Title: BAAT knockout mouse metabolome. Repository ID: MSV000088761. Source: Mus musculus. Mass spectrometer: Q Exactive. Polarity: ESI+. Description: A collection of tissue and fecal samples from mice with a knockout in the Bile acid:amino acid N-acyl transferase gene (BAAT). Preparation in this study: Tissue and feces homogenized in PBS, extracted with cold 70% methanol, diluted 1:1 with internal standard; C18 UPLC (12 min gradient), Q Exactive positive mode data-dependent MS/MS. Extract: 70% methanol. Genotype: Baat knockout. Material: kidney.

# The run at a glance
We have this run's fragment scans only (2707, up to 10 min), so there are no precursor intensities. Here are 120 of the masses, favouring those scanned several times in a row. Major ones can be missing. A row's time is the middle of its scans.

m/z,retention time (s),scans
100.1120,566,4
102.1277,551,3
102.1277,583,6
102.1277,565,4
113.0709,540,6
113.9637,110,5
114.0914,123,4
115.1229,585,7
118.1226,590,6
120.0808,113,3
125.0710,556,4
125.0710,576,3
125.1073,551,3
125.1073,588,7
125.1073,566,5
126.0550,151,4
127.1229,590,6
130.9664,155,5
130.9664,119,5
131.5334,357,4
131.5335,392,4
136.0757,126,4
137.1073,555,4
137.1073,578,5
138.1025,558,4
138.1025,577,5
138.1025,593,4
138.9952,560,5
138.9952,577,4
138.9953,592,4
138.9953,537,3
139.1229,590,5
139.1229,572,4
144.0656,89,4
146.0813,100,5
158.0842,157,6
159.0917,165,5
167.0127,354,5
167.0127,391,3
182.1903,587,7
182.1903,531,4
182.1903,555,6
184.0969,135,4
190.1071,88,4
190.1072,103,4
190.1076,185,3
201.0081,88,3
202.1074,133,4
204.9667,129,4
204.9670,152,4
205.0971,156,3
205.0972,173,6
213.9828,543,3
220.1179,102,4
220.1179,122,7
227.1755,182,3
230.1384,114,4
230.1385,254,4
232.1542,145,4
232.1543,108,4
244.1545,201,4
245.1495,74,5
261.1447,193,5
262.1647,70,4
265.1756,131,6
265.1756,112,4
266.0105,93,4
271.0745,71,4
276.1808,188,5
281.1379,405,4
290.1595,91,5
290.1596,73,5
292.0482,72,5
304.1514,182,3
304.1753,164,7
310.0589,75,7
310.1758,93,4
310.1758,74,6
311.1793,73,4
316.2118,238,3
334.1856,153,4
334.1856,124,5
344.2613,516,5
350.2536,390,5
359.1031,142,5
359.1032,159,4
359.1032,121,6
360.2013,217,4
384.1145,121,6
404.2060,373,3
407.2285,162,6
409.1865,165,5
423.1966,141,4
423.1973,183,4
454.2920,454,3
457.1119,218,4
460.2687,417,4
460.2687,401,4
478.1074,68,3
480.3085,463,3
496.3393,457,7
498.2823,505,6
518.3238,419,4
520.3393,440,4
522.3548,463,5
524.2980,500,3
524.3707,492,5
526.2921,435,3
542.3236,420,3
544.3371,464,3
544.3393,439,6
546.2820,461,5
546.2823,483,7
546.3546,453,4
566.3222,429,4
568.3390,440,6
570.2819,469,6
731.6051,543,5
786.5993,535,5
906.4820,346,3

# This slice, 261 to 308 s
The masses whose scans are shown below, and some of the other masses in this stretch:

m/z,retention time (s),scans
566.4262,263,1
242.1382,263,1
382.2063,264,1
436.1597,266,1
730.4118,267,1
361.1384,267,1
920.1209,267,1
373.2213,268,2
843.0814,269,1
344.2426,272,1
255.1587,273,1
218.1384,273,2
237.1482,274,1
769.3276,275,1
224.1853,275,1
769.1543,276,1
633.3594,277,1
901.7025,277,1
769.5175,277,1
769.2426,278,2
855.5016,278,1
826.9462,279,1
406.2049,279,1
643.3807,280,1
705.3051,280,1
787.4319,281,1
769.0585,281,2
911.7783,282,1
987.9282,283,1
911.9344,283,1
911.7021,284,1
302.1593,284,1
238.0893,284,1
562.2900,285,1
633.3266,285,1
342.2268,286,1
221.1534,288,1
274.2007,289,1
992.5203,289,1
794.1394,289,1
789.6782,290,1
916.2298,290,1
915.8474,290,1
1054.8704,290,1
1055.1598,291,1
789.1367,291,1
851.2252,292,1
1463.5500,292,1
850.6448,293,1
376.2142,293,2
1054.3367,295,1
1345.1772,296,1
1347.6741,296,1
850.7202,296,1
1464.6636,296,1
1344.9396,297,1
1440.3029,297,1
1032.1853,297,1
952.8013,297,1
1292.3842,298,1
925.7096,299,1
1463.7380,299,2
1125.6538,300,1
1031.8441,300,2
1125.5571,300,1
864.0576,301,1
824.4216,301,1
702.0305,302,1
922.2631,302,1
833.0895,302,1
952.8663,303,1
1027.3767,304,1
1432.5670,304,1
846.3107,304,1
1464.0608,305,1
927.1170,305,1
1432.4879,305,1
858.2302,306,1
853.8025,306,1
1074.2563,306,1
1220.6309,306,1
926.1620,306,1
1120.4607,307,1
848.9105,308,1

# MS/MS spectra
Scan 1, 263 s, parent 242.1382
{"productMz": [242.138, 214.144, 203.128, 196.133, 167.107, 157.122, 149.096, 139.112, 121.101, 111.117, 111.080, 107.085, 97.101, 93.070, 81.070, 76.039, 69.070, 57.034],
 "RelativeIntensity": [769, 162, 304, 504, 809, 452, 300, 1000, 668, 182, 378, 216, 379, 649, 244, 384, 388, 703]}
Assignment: Ion formula C12H20NO4+; adduct and structure open. Confidence 0.99.
Annotated peaks:
m/z 242.138 precursor
m/z 214.144 C11H20NO3+
m/z 203.128 C10H19O4+
m/z 196.133 C11H18NO2+
m/z 167.107 C10H15O2+
m/z 157.122 C9H17O2+
m/z 149.096 C10H13O+
m/z 139.112 C9H15O+
m/z 121.101 C9H13+
m/z 111.117 C8H15+
m/z 111.080 C7H11O+
m/z 107.085 C8H11+
m/z 97.101 C7H13+
m/z 93.070 C7H9+
m/z 81.070 C6H9+
m/z 76.039 C2H6NO2+
m/z 69.070 C5H9+
m/z 57.034 C3H5O+

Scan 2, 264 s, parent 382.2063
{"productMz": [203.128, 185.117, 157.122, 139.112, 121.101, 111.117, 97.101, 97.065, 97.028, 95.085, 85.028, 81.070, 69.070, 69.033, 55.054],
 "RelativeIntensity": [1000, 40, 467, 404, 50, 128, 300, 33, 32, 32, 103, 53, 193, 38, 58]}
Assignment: C16H32NO9+; most likely C16H28O9 as [M+NH4]+. No structure assigned. Confidence 0.97.
Annotated peaks:
m/z 203.128 C10H19O4+
m/z 185.117 C10H17O3+
m/z 157.122 C9H17O2+
m/z 139.112 C9H15O+
m/z 121.101 C9H13+
m/z 111.117 C8H15+
m/z 97.101 C7H13+
m/z 85.028 C4H5O2+
m/z 81.070 C6H9+
m/z 69.070 C5H9+
m/z 55.054 C4H7+

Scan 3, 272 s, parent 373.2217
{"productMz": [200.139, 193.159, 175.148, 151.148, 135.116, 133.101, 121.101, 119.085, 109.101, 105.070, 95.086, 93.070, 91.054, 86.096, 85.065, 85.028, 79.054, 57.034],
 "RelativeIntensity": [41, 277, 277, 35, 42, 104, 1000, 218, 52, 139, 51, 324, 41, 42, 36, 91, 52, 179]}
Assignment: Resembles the [M+H]+ spectrum of Linarionoside B (CC1=C(CCC(C)OC2OC(CO)C(O)C(O)C2O)C(C)(C)CC(O)C1, m/z 375.2377); the precursor differs by -H2. (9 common, 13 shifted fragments) That gives C19H32O7 ([M+H]+). The scaffold is a hypothesis.
Annotated peaks:
m/z 193.159 C13H21O+
m/z 175.148 C13H19+
m/z 151.148 C11H19+
m/z 135.116 C10H15+
m/z 133.101 C10H13+
m/z 121.101 C9H13+
m/z 119.085 C9H11+
m/z 109.101 C8H13+
m/z 105.070 C8H9+
m/z 95.086 C7H11+
m/z 93.070 C7H9+
m/z 91.054 C7H7+
m/z 85.065 C5H9O+
m/z 85.028 C4H5O2+
m/z 79.054 C6H7+

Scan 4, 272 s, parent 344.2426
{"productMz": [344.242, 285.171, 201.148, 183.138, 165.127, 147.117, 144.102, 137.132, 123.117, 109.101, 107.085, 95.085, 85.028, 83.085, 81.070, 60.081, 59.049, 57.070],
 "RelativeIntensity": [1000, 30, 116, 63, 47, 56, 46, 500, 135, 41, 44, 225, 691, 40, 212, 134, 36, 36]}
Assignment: Level 3: CAR 11:1;O | C18H33NO5 | [M+H]+.
Annotated peaks:
m/z 344.242 precursor
m/z 201.148 C11H21O3+
m/z 183.138 C11H19O2+
m/z 165.127 C11H17O+
m/z 147.117 C11H15+
m/z 144.102 C7H14NO2+
m/z 137.132 C10H17+
m/z 123.117 C9H15+
m/z 109.101 C8H13+
m/z 107.085 C8H11+
m/z 95.085 C7H11+
m/z 85.028 C4H5O2+
m/z 83.085 C6H11+
m/z 81.070 C6H9+
m/z 60.081 C3H10N+
m/z 59.049 C3H7O+
m/z 57.070 C4H9+

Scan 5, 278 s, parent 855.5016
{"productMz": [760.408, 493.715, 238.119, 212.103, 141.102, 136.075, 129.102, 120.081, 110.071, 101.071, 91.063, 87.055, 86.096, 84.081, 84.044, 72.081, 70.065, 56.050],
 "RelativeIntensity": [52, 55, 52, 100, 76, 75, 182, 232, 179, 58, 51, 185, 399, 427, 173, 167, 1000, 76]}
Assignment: Low-mass fragments fit 141.102 C7H13N2O+, 136.075 C8H10NO+, 129.102 C6H13N2O+, 120.081 C8H10N+, 110.071 C5H8N3+, 101.071 C4H9N2O+, 87.055 C3H7N2O+, 86.096 C5H12N+, 84.081 C5H10N+, 84.044 C4H6NO+, 72.081 C4H10N+, 70.065 C4H8N+, 56.050 C3H6N+.

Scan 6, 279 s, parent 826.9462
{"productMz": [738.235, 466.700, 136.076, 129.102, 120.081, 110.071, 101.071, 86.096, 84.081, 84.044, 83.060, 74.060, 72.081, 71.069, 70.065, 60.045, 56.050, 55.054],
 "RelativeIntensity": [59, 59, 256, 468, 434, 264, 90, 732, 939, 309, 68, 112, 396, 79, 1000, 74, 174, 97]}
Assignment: Low-mass fragments fit 136.076 C8H10NO+, 129.102 C6H13N2O+, 120.081 C8H10N+, 110.071 C5H8N3+, 101.071 C4H9N2O+, 86.096 C5H12N+, 84.081 C5H10N+, 84.044 C4H6NO+, 83.060 C4H7N2+, 74.060 C3H8NO+, 72.081 C4H10N+, 70.065 C4H8N+, 60.045 C2H6NO+, 56.050 C3H6N+, 55.054 C4H7+.

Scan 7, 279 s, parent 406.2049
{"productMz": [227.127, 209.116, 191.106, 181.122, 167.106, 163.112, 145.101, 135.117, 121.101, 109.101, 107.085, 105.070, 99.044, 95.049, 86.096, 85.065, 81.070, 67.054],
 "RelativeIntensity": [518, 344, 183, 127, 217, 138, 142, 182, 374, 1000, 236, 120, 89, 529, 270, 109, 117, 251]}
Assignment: Tentative composition C18H32NO9+. This scan alone may not settle the call. Confidence 0.58.
Annotated peaks:
m/z 227.127 C12H19O4+
m/z 209.116 C12H17O3+
m/z 191.106 C12H15O2+
m/z 181.122 C11H17O2+
m/z 167.106 C10H15O2+
m/z 163.112 C11H15O+
m/z 145.101 C11H13+
m/z 135.117 C10H15+
m/z 121.101 C9H13+
m/z 109.101 C8H13+
m/z 107.085 C8H11+
m/z 105.070 C8H9+
m/z 99.044 C5H7O2+
m/z 95.049 C6H7O+
m/z 85.065 C5H9O+
m/z 81.070 C6H9+
m/z 67.054 C5H7+

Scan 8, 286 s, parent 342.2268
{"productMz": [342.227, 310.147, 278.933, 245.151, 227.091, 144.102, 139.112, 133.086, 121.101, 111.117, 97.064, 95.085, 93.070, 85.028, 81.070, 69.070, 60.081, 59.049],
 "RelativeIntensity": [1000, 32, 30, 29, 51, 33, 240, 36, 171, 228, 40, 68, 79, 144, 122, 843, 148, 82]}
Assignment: Ion formula C18H32NO5+; adduct and structure open. Confidence 0.92.
Annotated peaks:
m/z 342.227 precursor
m/z 227.091 C11H15O5+
m/z 139.112 C9H15O+
m/z 121.101 C9H13+
m/z 111.117 C8H15+
m/z 97.064 C6H9O+
m/z 95.085 C7H11+
m/z 93.070 C7H9+
m/z 85.028 C4H5O2+
m/z 81.070 C6H9+
m/z 69.070 C5H9+
m/z 60.081 C3H10N+
m/z 59.049 C3H7O+

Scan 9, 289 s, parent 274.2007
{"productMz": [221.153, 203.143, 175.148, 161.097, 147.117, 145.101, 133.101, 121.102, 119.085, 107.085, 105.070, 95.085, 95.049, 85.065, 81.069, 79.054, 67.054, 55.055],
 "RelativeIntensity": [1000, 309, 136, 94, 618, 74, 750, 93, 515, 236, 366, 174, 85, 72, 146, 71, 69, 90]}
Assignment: Ion formula C14H28NO4+; adduct and structure open. Confidence 0.98.
Annotated peaks:
m/z 221.153 C14H21O2+
m/z 203.143 C14H19O+
m/z 175.148 C13H19+
m/z 161.097 C11H13O+
m/z 147.117 C11H15+
m/z 145.101 C11H13+
m/z 133.101 C10H13+
m/z 121.102 C9H13+
m/z 119.085 C9H11+
m/z 107.085 C8H11+
m/z 105.070 C8H9+
m/z 95.085 C7H11+
m/z 95.049 C6H7O+
m/z 85.065 C5H9O+
m/z 81.069 C6H9+
m/z 79.054 C6H7+
m/z 67.054 C5H7+
m/z 55.055 C4H7+

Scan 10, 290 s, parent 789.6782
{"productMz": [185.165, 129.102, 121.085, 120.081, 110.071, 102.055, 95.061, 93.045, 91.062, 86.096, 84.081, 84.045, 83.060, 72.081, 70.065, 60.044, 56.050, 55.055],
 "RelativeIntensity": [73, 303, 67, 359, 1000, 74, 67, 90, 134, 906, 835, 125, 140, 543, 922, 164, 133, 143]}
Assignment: Low-mass fragments fit 129.102 C6H13N2O+, 120.081 C8H10N+, 110.071 C5H8N3+, 102.055 C4H8NO2+, 95.061 C5H7N2+, 93.045 C5H5N2+, 86.096 C5H12N+, 84.081 C5H10N+, 84.045 C4H6NO+, 83.060 C4H7N2+, 72.081 C4H10N+, 70.065 C4H8N+, 60.044 C2H6NO+, 56.050 C3H6N+, 55.055 C4H7+.

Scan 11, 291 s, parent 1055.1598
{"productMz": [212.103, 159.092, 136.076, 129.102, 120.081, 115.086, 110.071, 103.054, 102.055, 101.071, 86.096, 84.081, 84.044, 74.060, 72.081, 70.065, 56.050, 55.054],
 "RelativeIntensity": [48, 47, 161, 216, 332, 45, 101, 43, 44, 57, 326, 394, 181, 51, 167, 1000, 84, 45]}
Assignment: Low-mass fragments fit 136.076 C8H10NO+, 129.102 C6H13N2O+, 120.081 C8H10N+, 110.071 C5H8N3+, 101.071 C4H9N2O+, 86.096 C5H12N+, 84.081 C5H10N+, 84.044 C4H6NO+, 74.060 C3H8NO+, 72.081 C4H10N+, 70.065 C4H8N+, 56.050 C3H6N+.

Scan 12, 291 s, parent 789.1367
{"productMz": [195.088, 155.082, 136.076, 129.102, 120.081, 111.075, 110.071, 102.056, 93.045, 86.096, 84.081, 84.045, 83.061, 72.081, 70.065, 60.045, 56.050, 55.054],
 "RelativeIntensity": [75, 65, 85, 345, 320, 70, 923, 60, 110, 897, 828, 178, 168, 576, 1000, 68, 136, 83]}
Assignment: Low-mass fragments fit 136.076 C8H10NO+, 129.102 C6H13N2O+, 120.081 C8H10N+, 110.071 C5H8N3+, 93.045 C5H5N2+, 86.096 C5H12N+, 84.081 C5H10N+, 84.045 C4H6NO+, 83.061 C4H7N2+, 72.081 C4H10N+, 70.065 C4H8N+, 60.045 C2H6NO+, 56.050 C3H6N+, 55.054 C4H7+.

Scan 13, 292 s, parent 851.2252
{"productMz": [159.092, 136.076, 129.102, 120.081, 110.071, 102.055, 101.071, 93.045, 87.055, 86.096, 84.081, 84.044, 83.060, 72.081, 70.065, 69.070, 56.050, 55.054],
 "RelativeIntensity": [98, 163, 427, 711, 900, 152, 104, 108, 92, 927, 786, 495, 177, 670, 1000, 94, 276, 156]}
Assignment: Low-mass fragments fit 159.092 C10H11N2+, 136.076 C8H10NO+, 129.102 C6H13N2O+, 120.081 C8H10N+, 110.071 C5H8N3+, 102.055 C4H8NO2+, 101.071 C4H9N2O+, 93.045 C5H5N2+, 87.055 C3H7N2O+, 86.096 C5H12N+, 84.081 C5H10N+, 84.044 C4H6NO+, 83.060 C4H7N2+, 72.081 C4H10N+, 70.065 C4H8N+, 69.070 C5H9+, 56.050 C3H6N+, 55.054 C4H7+.

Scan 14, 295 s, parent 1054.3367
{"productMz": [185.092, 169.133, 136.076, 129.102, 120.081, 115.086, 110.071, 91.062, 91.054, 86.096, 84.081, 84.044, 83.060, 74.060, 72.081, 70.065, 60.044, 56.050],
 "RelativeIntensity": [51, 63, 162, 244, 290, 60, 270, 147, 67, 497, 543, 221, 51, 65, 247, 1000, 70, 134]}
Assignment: Low-mass fragments fit 169.133 C9H17N2O+, 136.076 C8H10NO+, 129.102 C6H13N2O+, 120.081 C8H10N+, 115.086 C5H11N2O+, 110.071 C5H8N3+, 91.054 C7H7+, 86.096 C5H12N+, 84.081 C5H10N+, 84.044 C4H6NO+, 83.060 C4H7N2+, 74.060 C3H8NO+, 72.081 C4H10N+, 70.065 C4H8N+, 60.044 C2H6NO+, 56.050 C3H6N+.

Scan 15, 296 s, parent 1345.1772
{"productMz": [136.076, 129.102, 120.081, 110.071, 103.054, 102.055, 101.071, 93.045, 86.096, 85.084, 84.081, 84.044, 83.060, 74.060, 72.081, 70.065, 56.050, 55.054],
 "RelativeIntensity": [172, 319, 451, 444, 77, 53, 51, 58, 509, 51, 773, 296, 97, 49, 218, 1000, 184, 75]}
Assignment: Low-mass fragments fit 136.076 C8H10NO+, 129.102 C6H13N2O+, 120.081 C8H10N+, 110.071 C5H8N3+, 103.054 C8H7+, 102.055 C4H8NO2+, 101.071 C4H9N2O+, 93.045 C5H5N2+, 86.096 C5H12N+, 84.081 C5H10N+, 84.044 C4H6NO+, 83.060 C4H7N2+, 72.081 C4H10N+, 70.065 C4H8N+, 56.050 C3H6N+, 55.054 C4H7+.

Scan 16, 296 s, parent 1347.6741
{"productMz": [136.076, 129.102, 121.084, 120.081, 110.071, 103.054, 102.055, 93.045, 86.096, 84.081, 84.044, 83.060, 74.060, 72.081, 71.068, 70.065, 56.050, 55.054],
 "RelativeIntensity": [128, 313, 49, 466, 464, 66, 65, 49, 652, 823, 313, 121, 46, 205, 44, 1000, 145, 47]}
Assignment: Tentative composition C60H95N14O21+. This ion alone may not settle the call. Confidence 0.66.
Annotated peaks:
m/z 136.076 C8H10NO+
m/z 129.102 C6H13N2O+
m/z 120.081 C8H10N+
m/z 110.071 C5H8N3+
m/z 103.054 C8H7+
m/z 102.055 C4H8NO2+
m/z 93.045 C5H5N2+
m/z 86.096 C5H12N+
m/z 84.081 C5H10N+
m/z 84.044 C4H6NO+
m/z 83.060 C4H7N2+
m/z 74.060 C3H8NO+
m/z 72.081 C4H10N+
m/z 70.065 C4H8N+
m/z 56.050 C3H6N+
m/z 55.054 C4H7+

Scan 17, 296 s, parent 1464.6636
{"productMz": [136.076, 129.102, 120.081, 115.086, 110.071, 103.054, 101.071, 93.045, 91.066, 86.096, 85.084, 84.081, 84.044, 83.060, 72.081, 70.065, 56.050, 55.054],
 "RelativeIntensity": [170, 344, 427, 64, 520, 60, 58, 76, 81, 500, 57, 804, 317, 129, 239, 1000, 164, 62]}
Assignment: Low-mass fragments fit 136.076 C8H10NO+, 129.102 C6H13N2O+, 120.081 C8H10N+, 115.086 C5H11N2O+, 110.071 C5H8N3+, 103.054 C8H7+, 101.071 C4H9N2O+, 93.045 C5H5N2+, 86.096 C5H12N+, 84.081 C5H10N+, 84.044 C4H6NO+, 83.060 C4H7N2+, 72.081 C4H10N+, 70.065 C4H8N+, 56.050 C3H6N+, 55.054 C4H7+.

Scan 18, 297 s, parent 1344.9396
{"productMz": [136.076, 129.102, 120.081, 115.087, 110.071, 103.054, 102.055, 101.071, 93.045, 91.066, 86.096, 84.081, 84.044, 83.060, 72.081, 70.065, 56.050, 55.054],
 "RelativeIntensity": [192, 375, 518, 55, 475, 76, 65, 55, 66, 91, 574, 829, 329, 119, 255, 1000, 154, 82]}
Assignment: Low-mass fragments fit 136.076 C8H10NO+, 129.102 C6H13N2O+, 120.081 C8H10N+, 115.087 C5H11N2O+, 110.071 C5H8N3+, 103.054 C8H7+, 102.055 C4H8NO2+, 101.071 C4H9N2O+, 93.045 C5H5N2+, 86.096 C5H12N+, 84.081 C5H10N+, 84.044 C4H6NO+, 83.060 C4H7N2+, 72.081 C4H10N+, 70.065 C4H8N+, 56.050 C3H6N+, 55.054 C4H7+.

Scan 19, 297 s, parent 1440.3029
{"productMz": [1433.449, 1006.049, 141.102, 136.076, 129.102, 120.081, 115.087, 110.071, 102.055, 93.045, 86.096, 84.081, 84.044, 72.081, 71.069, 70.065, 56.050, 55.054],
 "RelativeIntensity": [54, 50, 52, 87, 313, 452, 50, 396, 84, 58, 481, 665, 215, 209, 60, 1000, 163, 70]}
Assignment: Low-mass fragments fit 141.102 C7H13N2O+, 136.076 C8H10NO+, 129.102 C6H13N2O+, 120.081 C8H10N+, 110.071 C5H8N3+, 102.055 C4H8NO2+, 93.045 C5H5N2+, 86.096 C5H12N+, 84.081 C5H10N+, 84.044 C4H6NO+, 72.081 C4H10N+, 70.065 C4H8N+, 56.050 C3H6N+, 55.054 C4H7+.

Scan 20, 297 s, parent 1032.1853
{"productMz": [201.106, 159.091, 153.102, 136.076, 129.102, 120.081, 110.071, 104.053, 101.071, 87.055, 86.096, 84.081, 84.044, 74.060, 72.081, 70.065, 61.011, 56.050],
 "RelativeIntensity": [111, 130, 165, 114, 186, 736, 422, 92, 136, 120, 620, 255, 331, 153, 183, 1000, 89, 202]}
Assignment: Low-mass fragments fit 159.091 C10H11N2+, 153.102 C8H13N2O+, 136.076 C8H10NO+, 129.102 C6H13N2O+, 120.081 C8H10N+, 110.071 C5H8N3+, 101.071 C4H9N2O+, 87.055 C3H7N2O+, 86.096 C5H12N+, 84.081 C5H10N+, 84.044 C4H6NO+, 74.060 C3H8NO+, 72.081 C4H10N+, 70.065 C4H8N+, 56.050 C3H6N+.

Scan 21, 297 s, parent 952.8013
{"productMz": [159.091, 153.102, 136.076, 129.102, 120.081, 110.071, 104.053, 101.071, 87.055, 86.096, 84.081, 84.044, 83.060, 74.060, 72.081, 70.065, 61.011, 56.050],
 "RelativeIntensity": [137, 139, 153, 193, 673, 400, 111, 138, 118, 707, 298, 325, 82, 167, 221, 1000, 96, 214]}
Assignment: Low-mass fragments fit 159.091 C10H11N2+, 153.102 C8H13N2O+, 136.076 C8H10NO+, 129.102 C6H13N2O+, 120.081 C8H10N+, 110.071 C5H8N3+, 101.071 C4H9N2O+, 87.055 C3H7N2O+, 86.096 C5H12N+, 84.081 C5H10N+, 84.044 C4H6NO+, 83.060 C4H7N2+, 74.060 C3H8NO+, 72.081 C4H10N+, 70.065 C4H8N+, 56.050 C3H6N+.

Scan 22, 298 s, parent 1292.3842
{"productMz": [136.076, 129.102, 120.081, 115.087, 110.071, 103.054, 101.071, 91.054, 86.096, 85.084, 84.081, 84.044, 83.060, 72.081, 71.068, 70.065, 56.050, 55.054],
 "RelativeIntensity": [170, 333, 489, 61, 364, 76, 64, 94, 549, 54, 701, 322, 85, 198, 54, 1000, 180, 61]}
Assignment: Low-mass fragments fit 136.076 C8H10NO+, 129.102 C6H13N2O+, 120.081 C8H10N+, 115.087 C5H11N2O+, 110.071 C5H8N3+, 103.054 C8H7+, 101.071 C4H9N2O+, 91.054 C7H7+, 86.096 C5H12N+, 84.081 C5H10N+, 84.044 C4H6NO+, 83.060 C4H7N2+, 72.081 C4H10N+, 70.065 C4H8N+, 56.050 C3H6N+, 55.054 C4H7+.

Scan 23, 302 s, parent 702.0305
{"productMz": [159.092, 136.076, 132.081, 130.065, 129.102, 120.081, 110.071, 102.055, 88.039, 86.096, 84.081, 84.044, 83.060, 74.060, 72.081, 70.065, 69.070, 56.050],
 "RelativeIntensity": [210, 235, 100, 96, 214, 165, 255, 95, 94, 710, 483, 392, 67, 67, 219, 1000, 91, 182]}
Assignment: Low-mass fragments fit 159.092 C10H11N2+, 136.076 C8H10NO+, 132.081 C9H10N+, 130.065 C9H8N+, 129.102 C6H13N2O+, 120.081 C8H10N+, 110.071 C5H8N3+, 102.055 C4H8NO2+, 88.039 C3H6NO2+, 86.096 C5H12N+, 84.081 C5H10N+, 84.044 C4H6NO+, 83.060 C4H7N2+, 74.060 C3H8NO+, 72.081 C4H10N+, 70.065 C4H8N+, 69.070 C5H9+, 56.050 C3H6N+.

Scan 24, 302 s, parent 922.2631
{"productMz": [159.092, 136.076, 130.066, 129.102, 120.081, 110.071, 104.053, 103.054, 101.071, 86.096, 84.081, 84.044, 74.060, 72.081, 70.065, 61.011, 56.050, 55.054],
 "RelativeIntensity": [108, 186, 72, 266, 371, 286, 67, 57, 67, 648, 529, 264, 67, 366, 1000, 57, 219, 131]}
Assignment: Low-mass fragments fit 159.092 C10H11N2+, 136.076 C8H10NO+, 130.066 C9H8N+, 129.102 C6H13N2O+, 120.081 C8H10N+, 110.071 C5H8N3+, 103.054 C8H7+, 101.071 C4H9N2O+, 86.096 C5H12N+, 84.081 C5H10N+, 84.044 C4H6NO+, 74.060 C3H8NO+, 72.081 C4H10N+, 70.065 C4H8N+, 56.050 C3H6N+, 55.054 C4H7+.

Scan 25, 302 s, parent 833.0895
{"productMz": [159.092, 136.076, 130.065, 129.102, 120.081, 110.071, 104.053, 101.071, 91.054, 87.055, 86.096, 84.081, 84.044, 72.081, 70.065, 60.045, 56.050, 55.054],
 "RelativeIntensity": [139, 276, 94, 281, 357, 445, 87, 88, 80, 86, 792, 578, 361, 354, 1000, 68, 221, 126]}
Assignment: Low-mass fragments fit 159.092 C10H11N2+, 136.076 C8H10NO+, 130.065 C9H8N+, 129.102 C6H13N2O+, 120.081 C8H10N+, 110.071 C5H8N3+, 101.071 C4H9N2O+, 91.054 C7H7+, 87.055 C3H7N2O+, 86.096 C5H12N+, 84.081 C5H10N+, 84.044 C4H6NO+, 72.081 C4H10N+, 70.065 C4H8N+, 60.045 C2H6NO+, 56.050 C3H6N+, 55.054 C4H7+.

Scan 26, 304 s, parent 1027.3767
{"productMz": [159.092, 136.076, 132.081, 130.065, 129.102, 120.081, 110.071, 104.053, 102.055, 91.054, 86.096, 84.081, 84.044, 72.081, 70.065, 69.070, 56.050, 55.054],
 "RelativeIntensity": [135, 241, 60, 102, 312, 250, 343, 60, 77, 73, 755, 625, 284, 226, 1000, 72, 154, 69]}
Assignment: Low-mass fragments fit 159.092 C10H11N2+, 136.076 C8H10NO+, 132.081 C9H10N+, 130.065 C9H8N+, 129.102 C6H13N2O+, 120.081 C8H10N+, 110.071 C5H8N3+, 102.055 C4H8NO2+, 91.054 C7H7+, 86.096 C5H12N+, 84.081 C5H10N+, 84.044 C4H6NO+, 72.081 C4H10N+, 70.065 C4H8N+, 69.070 C5H9+, 56.050 C3H6N+, 55.054 C4H7+.

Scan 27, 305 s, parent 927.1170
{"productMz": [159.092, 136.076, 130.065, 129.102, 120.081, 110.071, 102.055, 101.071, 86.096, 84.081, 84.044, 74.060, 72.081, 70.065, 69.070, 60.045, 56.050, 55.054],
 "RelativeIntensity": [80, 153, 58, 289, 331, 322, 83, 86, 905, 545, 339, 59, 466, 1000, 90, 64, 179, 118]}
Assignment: Low-mass fragments fit 159.092 C10H11N2+, 136.076 C8H10NO+, 130.065 C9H8N+, 129.102 C6H13N2O+, 120.081 C8H10N+, 110.071 C5H8N3+, 102.055 C4H8NO2+, 101.071 C4H9N2O+, 86.096 C5H12N+, 84.081 C5H10N+, 84.044 C4H6NO+, 74.060 C3H8NO+, 72.081 C4H10N+, 70.065 C4H8N+, 69.070 C5H9+, 60.045 C2H6NO+, 56.050 C3H6N+, 55.054 C4H7+.

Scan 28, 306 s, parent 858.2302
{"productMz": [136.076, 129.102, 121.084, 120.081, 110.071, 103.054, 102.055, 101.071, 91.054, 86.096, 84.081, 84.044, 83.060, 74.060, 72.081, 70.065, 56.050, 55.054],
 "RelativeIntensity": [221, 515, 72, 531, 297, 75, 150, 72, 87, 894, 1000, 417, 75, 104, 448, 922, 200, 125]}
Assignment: Low-mass fragments fit 136.076 C8H10NO+, 129.102 C6H13N2O+, 120.081 C8H10N+, 110.071 C5H8N3+, 103.054 C8H7+, 102.055 C4H8NO2+, 101.071 C4H9N2O+, 91.054 C7H7+, 86.096 C5H12N+, 84.081 C5H10N+, 84.044 C4H6NO+, 83.060 C4H7N2+, 74.060 C3H8NO+, 72.081 C4H10N+, 70.065 C4H8N+, 56.050 C3H6N+, 55.054 C4H7+.

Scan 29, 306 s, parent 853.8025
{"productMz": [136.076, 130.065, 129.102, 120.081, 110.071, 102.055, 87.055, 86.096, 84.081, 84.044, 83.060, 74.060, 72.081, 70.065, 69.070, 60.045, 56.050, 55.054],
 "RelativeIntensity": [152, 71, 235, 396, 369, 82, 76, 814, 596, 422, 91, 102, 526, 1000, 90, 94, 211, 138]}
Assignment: Low-mass fragments fit 136.076 C8H10NO+, 130.065 C9H8N+, 129.102 C6H13N2O+, 120.081 C8H10N+, 110.071 C5H8N3+, 102.055 C4H8NO2+, 87.055 C3H7N2O+, 86.096 C5H12N+, 84.081 C5H10N+, 84.044 C4H6NO+, 83.060 C4H7N2+, 74.060 C3H8NO+, 72.081 C4H10N+, 70.065 C4H8N+, 69.070 C5H9+, 60.045 C2H6NO+, 56.050 C3H6N+, 55.054 C4H7+.

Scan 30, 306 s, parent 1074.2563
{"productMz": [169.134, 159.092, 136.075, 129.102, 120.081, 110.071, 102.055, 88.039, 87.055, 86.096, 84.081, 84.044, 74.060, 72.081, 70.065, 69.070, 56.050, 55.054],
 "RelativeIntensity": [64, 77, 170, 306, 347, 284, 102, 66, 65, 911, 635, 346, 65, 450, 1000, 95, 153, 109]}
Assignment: Low-mass fragments fit 169.134 C9H17N2O+, 159.092 C10H11N2+, 136.075 C8H10NO+, 129.102 C6H13N2O+, 120.081 C8H10N+, 110.071 C5H8N3+, 102.055 C4H8NO2+, 88.039 C3H6NO2+, 87.055 C3H7N2O+, 86.096 C5H12N+, 84.081 C5H10N+, 84.044 C4H6NO+, 74.060 C3H8NO+, 72.081 C4H10N+, 70.065 C4H8N+, 69.070 C5H9+, 56.050 C3H6N+, 55.054 C4H7+.

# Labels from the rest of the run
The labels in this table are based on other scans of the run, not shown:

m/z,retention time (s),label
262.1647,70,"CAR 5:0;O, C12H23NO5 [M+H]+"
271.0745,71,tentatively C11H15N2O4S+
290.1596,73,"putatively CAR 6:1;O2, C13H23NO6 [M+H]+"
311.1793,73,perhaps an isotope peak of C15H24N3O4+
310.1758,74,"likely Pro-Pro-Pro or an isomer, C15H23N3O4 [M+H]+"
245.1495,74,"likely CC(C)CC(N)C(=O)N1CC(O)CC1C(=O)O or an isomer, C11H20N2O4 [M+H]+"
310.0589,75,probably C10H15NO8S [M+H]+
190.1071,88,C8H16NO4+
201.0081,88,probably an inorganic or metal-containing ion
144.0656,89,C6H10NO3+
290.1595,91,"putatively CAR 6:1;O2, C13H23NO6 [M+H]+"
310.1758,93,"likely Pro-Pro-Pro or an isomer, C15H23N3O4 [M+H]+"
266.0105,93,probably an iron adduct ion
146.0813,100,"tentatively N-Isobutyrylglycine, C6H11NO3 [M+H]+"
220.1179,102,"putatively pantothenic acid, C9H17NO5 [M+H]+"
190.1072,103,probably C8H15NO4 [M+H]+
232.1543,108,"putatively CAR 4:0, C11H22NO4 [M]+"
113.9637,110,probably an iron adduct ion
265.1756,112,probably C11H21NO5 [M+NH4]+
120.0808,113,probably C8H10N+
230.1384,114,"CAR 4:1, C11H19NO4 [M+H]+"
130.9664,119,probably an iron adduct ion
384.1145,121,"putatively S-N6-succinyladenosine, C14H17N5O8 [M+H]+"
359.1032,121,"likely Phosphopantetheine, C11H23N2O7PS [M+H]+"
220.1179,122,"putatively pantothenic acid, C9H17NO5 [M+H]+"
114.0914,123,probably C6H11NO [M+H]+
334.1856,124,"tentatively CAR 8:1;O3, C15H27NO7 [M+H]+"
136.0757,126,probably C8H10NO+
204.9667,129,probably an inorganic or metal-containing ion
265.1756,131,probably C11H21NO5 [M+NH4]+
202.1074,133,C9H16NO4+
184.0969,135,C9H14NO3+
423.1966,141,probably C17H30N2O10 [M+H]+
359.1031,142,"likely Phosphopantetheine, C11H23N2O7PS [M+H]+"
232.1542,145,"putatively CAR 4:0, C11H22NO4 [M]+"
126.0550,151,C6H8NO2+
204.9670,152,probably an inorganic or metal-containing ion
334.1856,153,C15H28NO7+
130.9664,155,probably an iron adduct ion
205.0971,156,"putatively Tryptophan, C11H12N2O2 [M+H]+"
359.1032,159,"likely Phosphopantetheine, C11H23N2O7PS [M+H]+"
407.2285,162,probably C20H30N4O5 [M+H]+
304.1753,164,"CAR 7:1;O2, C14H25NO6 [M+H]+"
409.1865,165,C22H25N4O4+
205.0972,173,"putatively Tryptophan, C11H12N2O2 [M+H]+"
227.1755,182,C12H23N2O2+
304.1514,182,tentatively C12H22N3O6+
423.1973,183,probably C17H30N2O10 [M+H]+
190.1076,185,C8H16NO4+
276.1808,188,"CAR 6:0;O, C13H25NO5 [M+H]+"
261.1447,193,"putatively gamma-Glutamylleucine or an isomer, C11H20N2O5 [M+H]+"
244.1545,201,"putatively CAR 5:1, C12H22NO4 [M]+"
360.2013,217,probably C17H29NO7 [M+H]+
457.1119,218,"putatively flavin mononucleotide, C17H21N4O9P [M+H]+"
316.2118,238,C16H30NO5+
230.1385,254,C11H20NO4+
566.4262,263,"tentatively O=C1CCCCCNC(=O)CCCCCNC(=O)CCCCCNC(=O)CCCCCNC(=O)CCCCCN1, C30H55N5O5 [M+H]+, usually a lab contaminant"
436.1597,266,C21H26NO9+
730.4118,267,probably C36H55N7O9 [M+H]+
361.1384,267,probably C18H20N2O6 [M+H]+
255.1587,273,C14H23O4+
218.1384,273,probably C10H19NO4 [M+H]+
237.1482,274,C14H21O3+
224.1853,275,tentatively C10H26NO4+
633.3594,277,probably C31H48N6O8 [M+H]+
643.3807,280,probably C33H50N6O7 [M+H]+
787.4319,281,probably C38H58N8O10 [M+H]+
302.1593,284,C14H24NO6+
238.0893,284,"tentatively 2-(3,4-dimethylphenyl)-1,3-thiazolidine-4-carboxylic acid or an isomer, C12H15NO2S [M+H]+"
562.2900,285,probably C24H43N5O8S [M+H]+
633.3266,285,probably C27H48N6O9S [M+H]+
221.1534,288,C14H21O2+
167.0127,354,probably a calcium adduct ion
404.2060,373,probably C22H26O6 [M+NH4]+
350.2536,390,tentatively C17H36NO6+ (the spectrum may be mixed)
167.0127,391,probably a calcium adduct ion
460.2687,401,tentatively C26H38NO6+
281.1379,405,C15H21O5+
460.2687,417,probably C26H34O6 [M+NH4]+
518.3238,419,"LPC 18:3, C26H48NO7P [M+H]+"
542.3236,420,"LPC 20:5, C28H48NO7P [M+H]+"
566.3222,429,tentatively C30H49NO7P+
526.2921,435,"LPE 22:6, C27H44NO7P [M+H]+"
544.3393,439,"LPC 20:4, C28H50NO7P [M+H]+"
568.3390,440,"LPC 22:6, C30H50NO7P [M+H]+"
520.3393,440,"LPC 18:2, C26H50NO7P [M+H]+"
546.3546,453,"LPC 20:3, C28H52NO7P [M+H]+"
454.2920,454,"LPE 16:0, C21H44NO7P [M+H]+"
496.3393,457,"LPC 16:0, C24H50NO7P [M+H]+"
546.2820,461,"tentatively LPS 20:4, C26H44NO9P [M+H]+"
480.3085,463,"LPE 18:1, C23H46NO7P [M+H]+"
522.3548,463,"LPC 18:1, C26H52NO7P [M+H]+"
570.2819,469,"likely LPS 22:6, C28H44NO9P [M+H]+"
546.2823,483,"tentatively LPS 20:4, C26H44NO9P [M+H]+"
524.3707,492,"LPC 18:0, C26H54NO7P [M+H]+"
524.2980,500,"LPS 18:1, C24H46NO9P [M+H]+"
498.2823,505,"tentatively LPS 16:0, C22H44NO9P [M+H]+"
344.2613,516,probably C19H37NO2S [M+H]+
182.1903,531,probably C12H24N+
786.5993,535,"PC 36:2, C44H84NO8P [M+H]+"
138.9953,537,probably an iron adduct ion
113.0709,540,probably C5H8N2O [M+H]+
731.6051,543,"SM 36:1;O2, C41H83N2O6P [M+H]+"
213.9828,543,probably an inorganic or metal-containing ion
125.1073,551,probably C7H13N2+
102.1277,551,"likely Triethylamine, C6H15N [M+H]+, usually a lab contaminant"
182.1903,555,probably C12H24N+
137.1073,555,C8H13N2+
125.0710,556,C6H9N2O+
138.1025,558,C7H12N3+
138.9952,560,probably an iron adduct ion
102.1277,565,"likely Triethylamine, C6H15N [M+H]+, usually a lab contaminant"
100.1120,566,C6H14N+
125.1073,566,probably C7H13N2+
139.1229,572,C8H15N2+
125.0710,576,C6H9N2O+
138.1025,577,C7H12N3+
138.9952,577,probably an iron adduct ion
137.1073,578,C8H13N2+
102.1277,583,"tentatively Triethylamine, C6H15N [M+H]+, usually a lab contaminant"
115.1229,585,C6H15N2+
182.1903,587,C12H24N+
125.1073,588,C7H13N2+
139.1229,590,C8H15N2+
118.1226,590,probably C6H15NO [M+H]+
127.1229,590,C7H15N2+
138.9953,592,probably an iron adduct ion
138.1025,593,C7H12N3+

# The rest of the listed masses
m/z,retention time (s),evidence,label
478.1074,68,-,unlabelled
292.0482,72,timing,probably [M+H-H2O]+ of the molecule that gives 310.0589 (C10H15NO8S)
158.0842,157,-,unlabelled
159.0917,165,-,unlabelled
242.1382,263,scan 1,C12H20NO4+
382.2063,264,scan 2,probably C16H28O9 [M+NH4]+
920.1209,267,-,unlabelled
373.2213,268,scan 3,probably C19H32O7 [M+H]+
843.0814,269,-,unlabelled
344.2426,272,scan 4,"CAR 11:1;O, C18H33NO5 [M+H]+"
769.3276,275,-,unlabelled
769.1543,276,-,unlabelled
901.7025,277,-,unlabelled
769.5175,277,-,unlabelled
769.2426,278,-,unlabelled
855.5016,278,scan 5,unlabelled
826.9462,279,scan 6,unlabelled
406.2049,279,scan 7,tentatively C18H32NO9+
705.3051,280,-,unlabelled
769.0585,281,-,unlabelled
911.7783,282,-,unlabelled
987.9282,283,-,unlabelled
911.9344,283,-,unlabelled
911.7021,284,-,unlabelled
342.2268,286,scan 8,C18H32NO5+
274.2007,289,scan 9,C14H28NO4+
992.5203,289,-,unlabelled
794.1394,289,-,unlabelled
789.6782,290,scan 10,unlabelled
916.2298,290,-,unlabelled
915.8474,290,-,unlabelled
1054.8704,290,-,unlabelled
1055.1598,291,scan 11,unlabelled
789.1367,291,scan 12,unlabelled
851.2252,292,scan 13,unlabelled
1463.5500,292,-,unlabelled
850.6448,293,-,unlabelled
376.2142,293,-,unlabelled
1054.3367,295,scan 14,unlabelled
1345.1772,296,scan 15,unlabelled
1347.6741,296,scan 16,tentatively C60H95N14O21+
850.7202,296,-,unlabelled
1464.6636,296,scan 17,unlabelled
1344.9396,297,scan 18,unlabelled
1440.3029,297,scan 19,unlabelled
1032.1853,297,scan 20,unlabelled
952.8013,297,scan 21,unlabelled
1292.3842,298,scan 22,unlabelled
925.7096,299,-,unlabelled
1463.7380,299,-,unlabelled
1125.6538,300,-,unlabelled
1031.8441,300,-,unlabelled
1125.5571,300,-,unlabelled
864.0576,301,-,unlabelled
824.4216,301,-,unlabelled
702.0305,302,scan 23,unlabelled
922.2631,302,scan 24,unlabelled
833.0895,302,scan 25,unlabelled
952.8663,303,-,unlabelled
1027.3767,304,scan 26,unlabelled
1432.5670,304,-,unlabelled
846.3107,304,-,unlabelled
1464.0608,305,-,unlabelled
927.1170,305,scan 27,unlabelled
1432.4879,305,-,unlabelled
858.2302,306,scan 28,unlabelled
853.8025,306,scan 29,unlabelled
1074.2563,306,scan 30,unlabelled
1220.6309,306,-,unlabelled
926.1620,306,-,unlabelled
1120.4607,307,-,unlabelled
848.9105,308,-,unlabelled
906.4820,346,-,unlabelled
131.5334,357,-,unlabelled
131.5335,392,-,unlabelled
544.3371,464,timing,probably [M+Na]+ of the molecule that gives 522.3548 (LPC 18:1)

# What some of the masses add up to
- At 75 s, 2 masses probably come from one molecule, C10H15NO8S: 310.0589 [M+H]+ and 292.0482 [M+H-H2O]+.
- At 463 s, 2 masses probably come from one molecule, LPC 18:1 (C26H52NO7P): 522.3548 [M+H]+ and 544.3371 [M+Na]+.